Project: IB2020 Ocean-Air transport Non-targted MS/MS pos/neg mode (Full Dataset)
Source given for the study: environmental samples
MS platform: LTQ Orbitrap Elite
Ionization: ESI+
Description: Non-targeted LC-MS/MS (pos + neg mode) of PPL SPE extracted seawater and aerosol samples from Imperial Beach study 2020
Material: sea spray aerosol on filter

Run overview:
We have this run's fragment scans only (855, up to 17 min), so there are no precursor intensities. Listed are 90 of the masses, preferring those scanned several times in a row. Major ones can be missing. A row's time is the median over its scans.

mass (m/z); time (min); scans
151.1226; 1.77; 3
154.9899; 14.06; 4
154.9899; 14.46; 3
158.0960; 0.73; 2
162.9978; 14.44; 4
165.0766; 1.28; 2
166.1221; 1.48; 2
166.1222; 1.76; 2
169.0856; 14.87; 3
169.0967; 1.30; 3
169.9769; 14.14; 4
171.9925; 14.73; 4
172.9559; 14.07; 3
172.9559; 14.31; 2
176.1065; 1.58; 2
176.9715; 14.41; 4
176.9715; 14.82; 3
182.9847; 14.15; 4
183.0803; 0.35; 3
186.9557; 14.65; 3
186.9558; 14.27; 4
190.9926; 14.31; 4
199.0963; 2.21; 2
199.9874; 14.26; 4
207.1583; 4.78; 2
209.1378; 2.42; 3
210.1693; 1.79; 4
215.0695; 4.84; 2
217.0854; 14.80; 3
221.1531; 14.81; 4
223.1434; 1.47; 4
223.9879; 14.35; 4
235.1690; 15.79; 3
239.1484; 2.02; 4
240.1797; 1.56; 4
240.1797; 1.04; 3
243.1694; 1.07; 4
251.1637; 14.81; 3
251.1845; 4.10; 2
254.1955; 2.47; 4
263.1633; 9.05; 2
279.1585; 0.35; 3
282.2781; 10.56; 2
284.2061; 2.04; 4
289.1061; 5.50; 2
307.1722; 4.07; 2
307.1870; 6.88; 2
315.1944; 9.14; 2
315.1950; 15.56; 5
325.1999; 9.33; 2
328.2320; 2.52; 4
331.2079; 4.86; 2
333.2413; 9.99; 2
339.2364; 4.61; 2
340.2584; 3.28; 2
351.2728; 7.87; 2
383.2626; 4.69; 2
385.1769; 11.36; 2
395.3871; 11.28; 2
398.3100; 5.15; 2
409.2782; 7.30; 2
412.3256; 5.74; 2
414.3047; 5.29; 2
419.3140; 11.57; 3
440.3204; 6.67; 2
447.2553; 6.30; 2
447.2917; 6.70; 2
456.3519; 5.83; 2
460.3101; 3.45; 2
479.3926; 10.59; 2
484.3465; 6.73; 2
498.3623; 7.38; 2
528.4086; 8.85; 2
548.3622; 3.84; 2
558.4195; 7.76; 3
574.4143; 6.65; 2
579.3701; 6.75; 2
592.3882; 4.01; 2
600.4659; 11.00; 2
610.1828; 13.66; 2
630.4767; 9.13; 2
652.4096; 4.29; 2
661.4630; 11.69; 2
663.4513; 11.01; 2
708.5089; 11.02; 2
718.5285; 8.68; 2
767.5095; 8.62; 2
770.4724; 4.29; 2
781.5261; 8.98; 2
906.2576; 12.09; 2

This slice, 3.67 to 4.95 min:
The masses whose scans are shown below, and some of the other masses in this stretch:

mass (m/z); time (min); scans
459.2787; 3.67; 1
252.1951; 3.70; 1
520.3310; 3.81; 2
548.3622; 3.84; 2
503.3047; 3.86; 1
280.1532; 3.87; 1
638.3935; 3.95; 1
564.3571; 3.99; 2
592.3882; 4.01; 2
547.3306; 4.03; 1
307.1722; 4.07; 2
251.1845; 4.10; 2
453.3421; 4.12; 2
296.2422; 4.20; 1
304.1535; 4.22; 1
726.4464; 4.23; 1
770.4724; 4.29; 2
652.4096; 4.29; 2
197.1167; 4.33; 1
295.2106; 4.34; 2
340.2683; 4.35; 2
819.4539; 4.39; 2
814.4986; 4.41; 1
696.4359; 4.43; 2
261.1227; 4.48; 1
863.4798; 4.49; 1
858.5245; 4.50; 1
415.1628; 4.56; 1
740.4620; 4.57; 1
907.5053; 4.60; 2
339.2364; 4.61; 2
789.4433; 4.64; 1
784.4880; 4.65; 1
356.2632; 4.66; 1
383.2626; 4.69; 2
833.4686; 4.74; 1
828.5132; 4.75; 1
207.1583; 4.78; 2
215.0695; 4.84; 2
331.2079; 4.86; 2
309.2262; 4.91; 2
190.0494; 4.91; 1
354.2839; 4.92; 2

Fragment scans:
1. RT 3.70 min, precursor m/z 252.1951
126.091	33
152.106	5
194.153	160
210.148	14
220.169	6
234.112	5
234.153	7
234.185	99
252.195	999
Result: Composition C15H26NO2+; not identified further. Confidence 1.00.
Fragment ions:
126.091: C7H12NO+
194.153: C12H20NO+ (loss of C3H6O)
210.148: C12H20NO2+ (loss of C3H6)
234.185: C15H24NO+ (loss of H2O)
252.195: C15H26NO2+ (precursor)

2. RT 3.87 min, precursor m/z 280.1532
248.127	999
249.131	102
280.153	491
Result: Composition C15H22NO4+; not identified further. Confidence 0.96.
Fragment ions:
248.127: C14H18NO3+ (loss of CH4O)
280.153: C15H22NO4+ (precursor)

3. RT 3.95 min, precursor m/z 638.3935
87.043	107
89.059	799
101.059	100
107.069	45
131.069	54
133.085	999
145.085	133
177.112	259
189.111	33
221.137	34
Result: Likely formula C27H56O15 ([M+NH4]+, ion C27H60NO15+). Confidence 0.95. Likely class: Glycerolipids.
Fragment ions:
87.043: C4H7O2+
89.059: C4H9O2+
101.059: C5H9O2+
107.069: C4H11O3+
131.069: C6H11O3+
133.085: C6H13O3+
145.085: C7H13O3+
177.112: C8H17O4+
Chance of each structure for C27H56O15 [M+NH4]+:
OCCOCCOCCOCCOCCOCCOCCOCCOCCOCCOCCOCOCCOCCO: 11%
OCCOCCOCCOCCOCCOCCOCC(O)COCCOCCOCCOCCOCCOCCO (in silico): 10%
none of these: 79%

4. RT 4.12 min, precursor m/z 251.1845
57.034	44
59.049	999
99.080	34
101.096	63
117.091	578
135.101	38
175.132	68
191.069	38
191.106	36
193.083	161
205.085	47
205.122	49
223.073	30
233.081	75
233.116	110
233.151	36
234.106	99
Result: Tentatively Tetrapropylene glycol, CC(O)COC(C)COC(C)COC(C)CO or a related isomer (C12H26O5, [M+H]+). Confidence 0.51. Likely class: Organooxygen compounds.
Fragment ions:
57.034: C3H5O+
59.049: C3H7O+
101.096: C6H13O+
117.091: C6H13O2+
175.132: C9H19O3+ (loss of C3H8O2)
Chance of each structure for C12H26O5 [M+H]+:
Tetrapropylene glycol, CC(O)COC(C)COC(C)COC(C)CO: 26%
CC(O)COCC(C)OC(C)COCC(C)O: 11%
none of these: 63%

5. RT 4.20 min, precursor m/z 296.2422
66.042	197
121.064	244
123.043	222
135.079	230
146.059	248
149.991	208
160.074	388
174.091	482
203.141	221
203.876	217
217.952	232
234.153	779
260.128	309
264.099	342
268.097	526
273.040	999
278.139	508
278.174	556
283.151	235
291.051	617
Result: Unknown.

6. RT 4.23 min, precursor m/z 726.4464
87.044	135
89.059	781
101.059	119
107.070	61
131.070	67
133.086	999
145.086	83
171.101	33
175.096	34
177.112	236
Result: Likely formula C31H64O17 ([M+NH4]+, ion C31H68NO17+). Confidence 0.80. Likely class: Glycerolipids.
Fragment ions:
87.044: C4H7O2+
89.059: C4H9O2+
101.059: C5H9O2+
107.070: C4H11O3+
131.070: C6H11O3+
133.086: C6H13O3+
145.086: C7H13O3+
177.112: C8H17O4+
Chance of each structure for C31H64O17 [M+NH4]+:
OCCOCCOCCOCCOCCOCCOCCOCC(O)COCCOCCOCCOCCOCCOCCOCCO (in silico): 7%
OCCOCCOCCOCCOCCOCCOCCOCCOCC(O)COCCOCCOCCOCCOCCOCCO (in silico): 3%
none of these: 90%

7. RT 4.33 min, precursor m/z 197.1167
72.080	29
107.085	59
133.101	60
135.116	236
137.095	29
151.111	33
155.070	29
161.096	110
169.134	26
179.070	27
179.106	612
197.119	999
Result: Likely Loliolide, CC1(C)CC(O)CC2(C)OC(=O)C=C12 (C11H16O3, [M+H]+). Confidence 0.82. Likely class: Benzofurans.
Fragment ions:
107.085: C8H11+ (loss of C3H6O3)
133.101: C10H13+ (loss of CH2O2 + H2O)
135.116: C10H15+ (loss of CH2O3)
137.095: C9H13O+ (loss of C2H4O2)
151.111: C10H15O+ (loss of CH2O2)
155.070: C8H11O3+ (loss of C3H6)
161.096: C11H13O+ (loss of 2 H2O)
179.106: C11H15O2+ (loss of H2O)
Chance of each structure for C11H16O3 [M+H]+:
Loliolide, CC1(C)CC(O)CC2(C)OC(=O)C=C12: 82%
none of these: 18%

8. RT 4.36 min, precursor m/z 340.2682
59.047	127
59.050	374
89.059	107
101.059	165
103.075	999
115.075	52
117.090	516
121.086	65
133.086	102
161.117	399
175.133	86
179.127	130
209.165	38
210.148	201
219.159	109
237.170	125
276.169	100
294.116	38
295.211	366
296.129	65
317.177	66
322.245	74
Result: Tentative composition C16H38NO6+. Confidence 0.51.
Fragment ions:
59.050: C3H7O+
89.059: C4H9O2+
101.059: C5H9O2+
103.075: C5H11O2+
115.075: C6H11O2+
117.090: C6H13O2+
121.086: C5H13O3+
133.086: C6H13O3+
161.117: C8H17O3+
175.133: C9H19O3+
179.127: C8H19O4+
295.211: C14H31O6+ (loss of C2H7N)

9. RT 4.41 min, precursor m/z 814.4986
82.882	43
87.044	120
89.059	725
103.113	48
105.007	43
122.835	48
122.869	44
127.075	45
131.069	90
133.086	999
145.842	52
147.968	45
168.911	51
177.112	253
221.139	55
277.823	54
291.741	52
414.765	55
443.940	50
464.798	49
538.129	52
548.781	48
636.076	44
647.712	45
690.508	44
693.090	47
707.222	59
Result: Likely formula C35H72O19 ([M+NH4]+, ion C35H76NO19+). Confidence 0.86.
Fragment ions:
87.044: C4H7O2+
89.059: C4H9O2+
127.075: C7H11O2+
131.069: C6H11O3+
133.086: C6H13O3+
177.112: C8H17O4+
Chance of each structure for C35H72O19 [M+NH4]+:
OCCOCCOCCOCCOCCOCCOCCOCCOCCOCCOCCOCCOCCOCCOCCOCCOCC(O)CO (in silico): 8%
OCCOCCOCCOCCOCC(COCCOCCOCCO)(COCCOCCOCCOCCO)COCCOCCOCCOCCO: 5%
none of these: 87%

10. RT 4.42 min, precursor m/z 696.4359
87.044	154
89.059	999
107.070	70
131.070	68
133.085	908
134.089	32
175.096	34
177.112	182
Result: Likely HO-PEG15-OH, OCCOCCOCCOCCOCCOCCOCCOCCOCCOCCOCCOCCOCCOCCOCCO (C30H62O16, [M+NH4]+). Confidence 0.89. Likely class: Organooxygen compounds.
Fragment ions:
87.044: C4H7O2+
89.059: C4H9O2+ from *CCOCCO
107.070: C4H11O3+ from *OCCOCCO
131.070: C6H11O3+
133.085: C6H13O3+ from *CCOCCOCCO
177.112: C8H17O4+ from *CCOCCOCCOCCO
Chance of each structure for C30H62O16 [M+NH4]+:
HO-PEG15-OH, OCCOCCOCCOCCOCCOCCOCCOCCOCCOCCOCCOCCOCCOCCOCCO: 89%
none of these: 11%

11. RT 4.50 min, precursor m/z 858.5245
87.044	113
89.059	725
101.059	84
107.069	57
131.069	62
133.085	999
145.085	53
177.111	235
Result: Tentative composition C37H80NO20+. Confidence 0.69.
Fragment ions:
87.044: C4H7O2+
89.059: C4H9O2+
101.059: C5H9O2+
107.069: C4H11O3+
131.069: C6H11O3+
133.085: C6H13O3+
145.085: C7H13O3+
177.111: C8H17O4+

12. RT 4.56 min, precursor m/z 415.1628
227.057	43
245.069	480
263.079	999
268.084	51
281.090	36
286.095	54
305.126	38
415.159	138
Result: Reads as metal adduct ion. Confidence 0.54.

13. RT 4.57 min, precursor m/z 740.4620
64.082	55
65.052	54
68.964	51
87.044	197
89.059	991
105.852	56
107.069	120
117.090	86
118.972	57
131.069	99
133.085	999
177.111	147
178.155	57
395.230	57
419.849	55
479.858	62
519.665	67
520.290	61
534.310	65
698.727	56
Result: Likely HO-PEG16-OH, OCCOCCOCCOCCOCCOCCOCCOCCOCCOCCOCCOCCOCCOCCOCCOCCO (C32H66O17, [M+NH4]+). Confidence 0.81. Likely class: Organooxygen compounds.
Fragment ions:
87.044: C4H7O2+
89.059: C4H9O2+ from *CCOCCO
107.069: C4H11O3+ from *OCCOCCO
117.090: C6H13O2+
131.069: C6H11O3+
133.085: C6H13O3+ from *CCOCCOCCO
177.111: C8H17O4+ from *CCOCCOCCOCCO
534.310: C22H48NO13+
Chance of each structure for C32H66O17 [M+NH4]+:
HO-PEG16-OH, OCCOCCOCCOCCOCCOCCOCCOCCOCCOCCOCCOCCOCCOCCOCCOCCO: 81%
none of these: 19%

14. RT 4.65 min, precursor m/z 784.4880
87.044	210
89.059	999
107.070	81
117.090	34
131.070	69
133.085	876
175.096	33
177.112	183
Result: Likely HO-PEG17-OH, OCCOCCOCCOCCOCCOCCOCCOCCOCCOCCOCCOCCOCCOCCOCCOCCOCCO (C34H70O18, [M+NH4]+). Confidence 0.87. Likely class: Organooxygen compounds.
Fragment ions:
87.044: C4H7O2+
89.059: C4H9O2+ from *CCOCCO
107.070: C4H11O3+ from *OCCOCCO
131.070: C6H11O3+
133.085: C6H13O3+ from *CCOCCOCCO
177.112: C8H17O4+ from *CCOCCOCCOCCO
Chance of each structure for C34H70O18 [M+NH4]+:
HO-PEG17-OH, OCCOCCOCCOCCOCCOCCOCCOCCOCCOCCOCCOCCOCCOCCOCCOCCOCCO: 87%
none of these: 13%

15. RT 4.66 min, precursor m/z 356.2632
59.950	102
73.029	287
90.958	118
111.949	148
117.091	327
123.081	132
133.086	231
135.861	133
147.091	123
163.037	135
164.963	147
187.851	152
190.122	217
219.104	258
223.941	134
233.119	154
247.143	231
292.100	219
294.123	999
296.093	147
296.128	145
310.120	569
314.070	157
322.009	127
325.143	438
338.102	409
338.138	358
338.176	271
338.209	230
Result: Composition C16H38NO7+; not identified further. Another ion of the same compound would help confirm this.

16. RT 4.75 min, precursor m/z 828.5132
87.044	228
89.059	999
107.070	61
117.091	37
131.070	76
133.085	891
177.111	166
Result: Likely OCCOCCOCCOCCOCCOCCOCCOCCOCCOCCOCCOCCOCCOCCOCCOCCOCCOCCO (C36H74O19, [M+NH4]+). Confidence 0.70. Likely class: Organooxygen compounds.
Fragment ions:
87.044: C4H7O2+
89.059: C4H9O2+ from *CCOCCO
107.070: C4H11O3+ from *OCCOCCO
131.070: C6H11O3+
133.085: C6H13O3+ from *CCOCCOCCO
177.111: C8H17O4+ from *CCOCCOCCOCCO
Chance of each structure for C36H74O19 [M+NH4]+:
OCCOCCOCCOCCOCCOCCOCCOCCOCCOCCOCCOCCOCCOCCOCCOCCOCCOCCO: 70%
none of these: 30%

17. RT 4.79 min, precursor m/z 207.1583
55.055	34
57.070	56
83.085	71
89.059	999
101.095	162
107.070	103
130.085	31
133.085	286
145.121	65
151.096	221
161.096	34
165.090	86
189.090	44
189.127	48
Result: Tentatively Triethylene glycol monobutyl ether, CCCCOCCOCCOCCO (C10H22O4, [M+H]+). Confidence 0.64. Likely class: Organooxygen compounds.
Fragment ions:
57.070: C4H9+
83.085: C6H11+
89.059: C4H9O2+
101.095: C6H13O+
107.070: C4H11O3+
133.085: C6H13O3+ (loss of C4H10O)
145.121: C8H17O2+ (loss of C2H6O2)
151.096: C6H15O4+ (loss of C4H8)
Chance of each structure for C10H22O4 [M+H]+:
Triethylene glycol monobutyl ether, CCCCOCCOCCOCCO: 64%
none of these: 36%

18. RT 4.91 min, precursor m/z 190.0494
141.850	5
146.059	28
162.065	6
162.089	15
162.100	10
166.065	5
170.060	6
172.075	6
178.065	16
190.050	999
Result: Composition C10H8NO3+; not identified further. This scan alone may not settle the call.

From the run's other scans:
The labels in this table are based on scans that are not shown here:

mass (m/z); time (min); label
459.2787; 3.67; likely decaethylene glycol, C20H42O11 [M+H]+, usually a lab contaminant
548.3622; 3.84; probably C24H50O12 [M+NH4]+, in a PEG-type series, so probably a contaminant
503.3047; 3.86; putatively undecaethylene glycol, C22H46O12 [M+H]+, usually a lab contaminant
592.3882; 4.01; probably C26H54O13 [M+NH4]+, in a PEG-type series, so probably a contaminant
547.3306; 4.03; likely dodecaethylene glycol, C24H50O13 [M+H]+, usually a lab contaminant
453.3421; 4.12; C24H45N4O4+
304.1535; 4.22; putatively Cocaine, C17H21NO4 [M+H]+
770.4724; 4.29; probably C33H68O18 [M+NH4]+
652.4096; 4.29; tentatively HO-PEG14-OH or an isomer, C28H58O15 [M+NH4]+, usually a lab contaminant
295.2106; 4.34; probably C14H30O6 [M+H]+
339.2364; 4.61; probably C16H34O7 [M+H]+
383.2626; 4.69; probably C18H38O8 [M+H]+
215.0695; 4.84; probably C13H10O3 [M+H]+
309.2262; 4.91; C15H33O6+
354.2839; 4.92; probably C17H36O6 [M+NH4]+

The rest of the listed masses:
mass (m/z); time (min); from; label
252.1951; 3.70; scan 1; C15H26NO2+
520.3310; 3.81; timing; probably [M+NH4]+ of the molecule that gives 503.3047 (putatively undecaethylene glycol), usually a lab contaminant
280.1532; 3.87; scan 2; C15H22NO4+
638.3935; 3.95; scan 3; probably C27H56O15 [M+NH4]+
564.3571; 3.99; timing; probably [M+NH4]+ of the molecule that gives 547.3306 (likely dodecaethylene glycol), usually a lab contaminant
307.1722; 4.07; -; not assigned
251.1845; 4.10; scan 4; tentatively Tetrapropylene glycol or an isomer, C12H26O5 [M+H]+, usually a lab contaminant
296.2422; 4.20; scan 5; not assigned
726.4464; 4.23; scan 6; probably C31H64O17 [M+NH4]+
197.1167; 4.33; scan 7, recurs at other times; likely Loliolide, C11H16O3 [M+H]+ (perhaps background, or a peak's tail)
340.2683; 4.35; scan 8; tentatively C16H38NO6+
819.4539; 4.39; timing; probably [M+Na]+ of the molecule that gives 814.4986 (C35H72O19)
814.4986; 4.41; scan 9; probably C35H72O19 [M+NH4]+
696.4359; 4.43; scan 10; likely HO-PEG15-OH, C30H62O16 [M+NH4]+, usually a lab contaminant
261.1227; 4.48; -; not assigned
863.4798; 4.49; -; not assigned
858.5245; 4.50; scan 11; tentatively C37H80NO20+
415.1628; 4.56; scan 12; probably a metal adduct ion
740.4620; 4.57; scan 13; likely HO-PEG16-OH, C32H66O17 [M+NH4]+, usually a lab contaminant
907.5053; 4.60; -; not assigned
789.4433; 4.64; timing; probably [M+Na]+ of the molecule that gives 784.4880 (likely HO-PEG17-OH), usually a lab contaminant
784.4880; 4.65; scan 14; likely HO-PEG17-OH, C34H70O18 [M+NH4]+, usually a lab contaminant
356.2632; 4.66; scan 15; probably C16H38NO7+
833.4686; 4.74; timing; probably [M+Na]+ of the molecule that gives 828.5132 (C36H74O19), usually a lab contaminant
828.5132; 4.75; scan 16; likely OCCOCCOCCOCCOCCOCCOCCOCCOCCOCCOCCOCCOCCOCCOCCOCCOCCOCCO, C36H74O19 [M+NH4]+, usually a lab contaminant
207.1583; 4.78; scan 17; tentatively Triethylene glycol monobutyl ether, C10H22O4 [M+H]+, usually a lab contaminant
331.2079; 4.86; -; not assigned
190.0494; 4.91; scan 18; probably C10H8NO3+

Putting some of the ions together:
- At 3.86 min, 2 masses probably come from one molecule, putatively undecaethylene glycol (C22H46O12), usually a lab contaminant: 503.3047 [M+H]+ and 520.3310 [M+NH4]+.
- At 4.03 min, 2 masses probably come from one molecule, likely dodecaethylene glycol (C24H50O13), usually a lab contaminant: 547.3306 [M+H]+ and 564.3571 [M+NH4]+.
- At 4.41 min, 2 masses probably come from one molecule, C35H72O19: 814.4986 [M+NH4]+ and 819.4539 [M+Na]+.
- At 4.65 min, 2 masses probably come from one molecule, likely HO-PEG17-OH (C34H70O18), usually a lab contaminant: 784.4880 [M+NH4]+ and 789.4433 [M+Na]+.
- At 4.75 min, 2 masses probably come from one molecule, likely OCCOCCOCCOCCOCCOCCOCCOCCOCCOCCOCCOCCOCCOCCOCCOCCOCCOCCO (C36H74O19), usually a lab contaminant: 828.5132 [M+NH4]+ and 833.4686 [M+Na]+.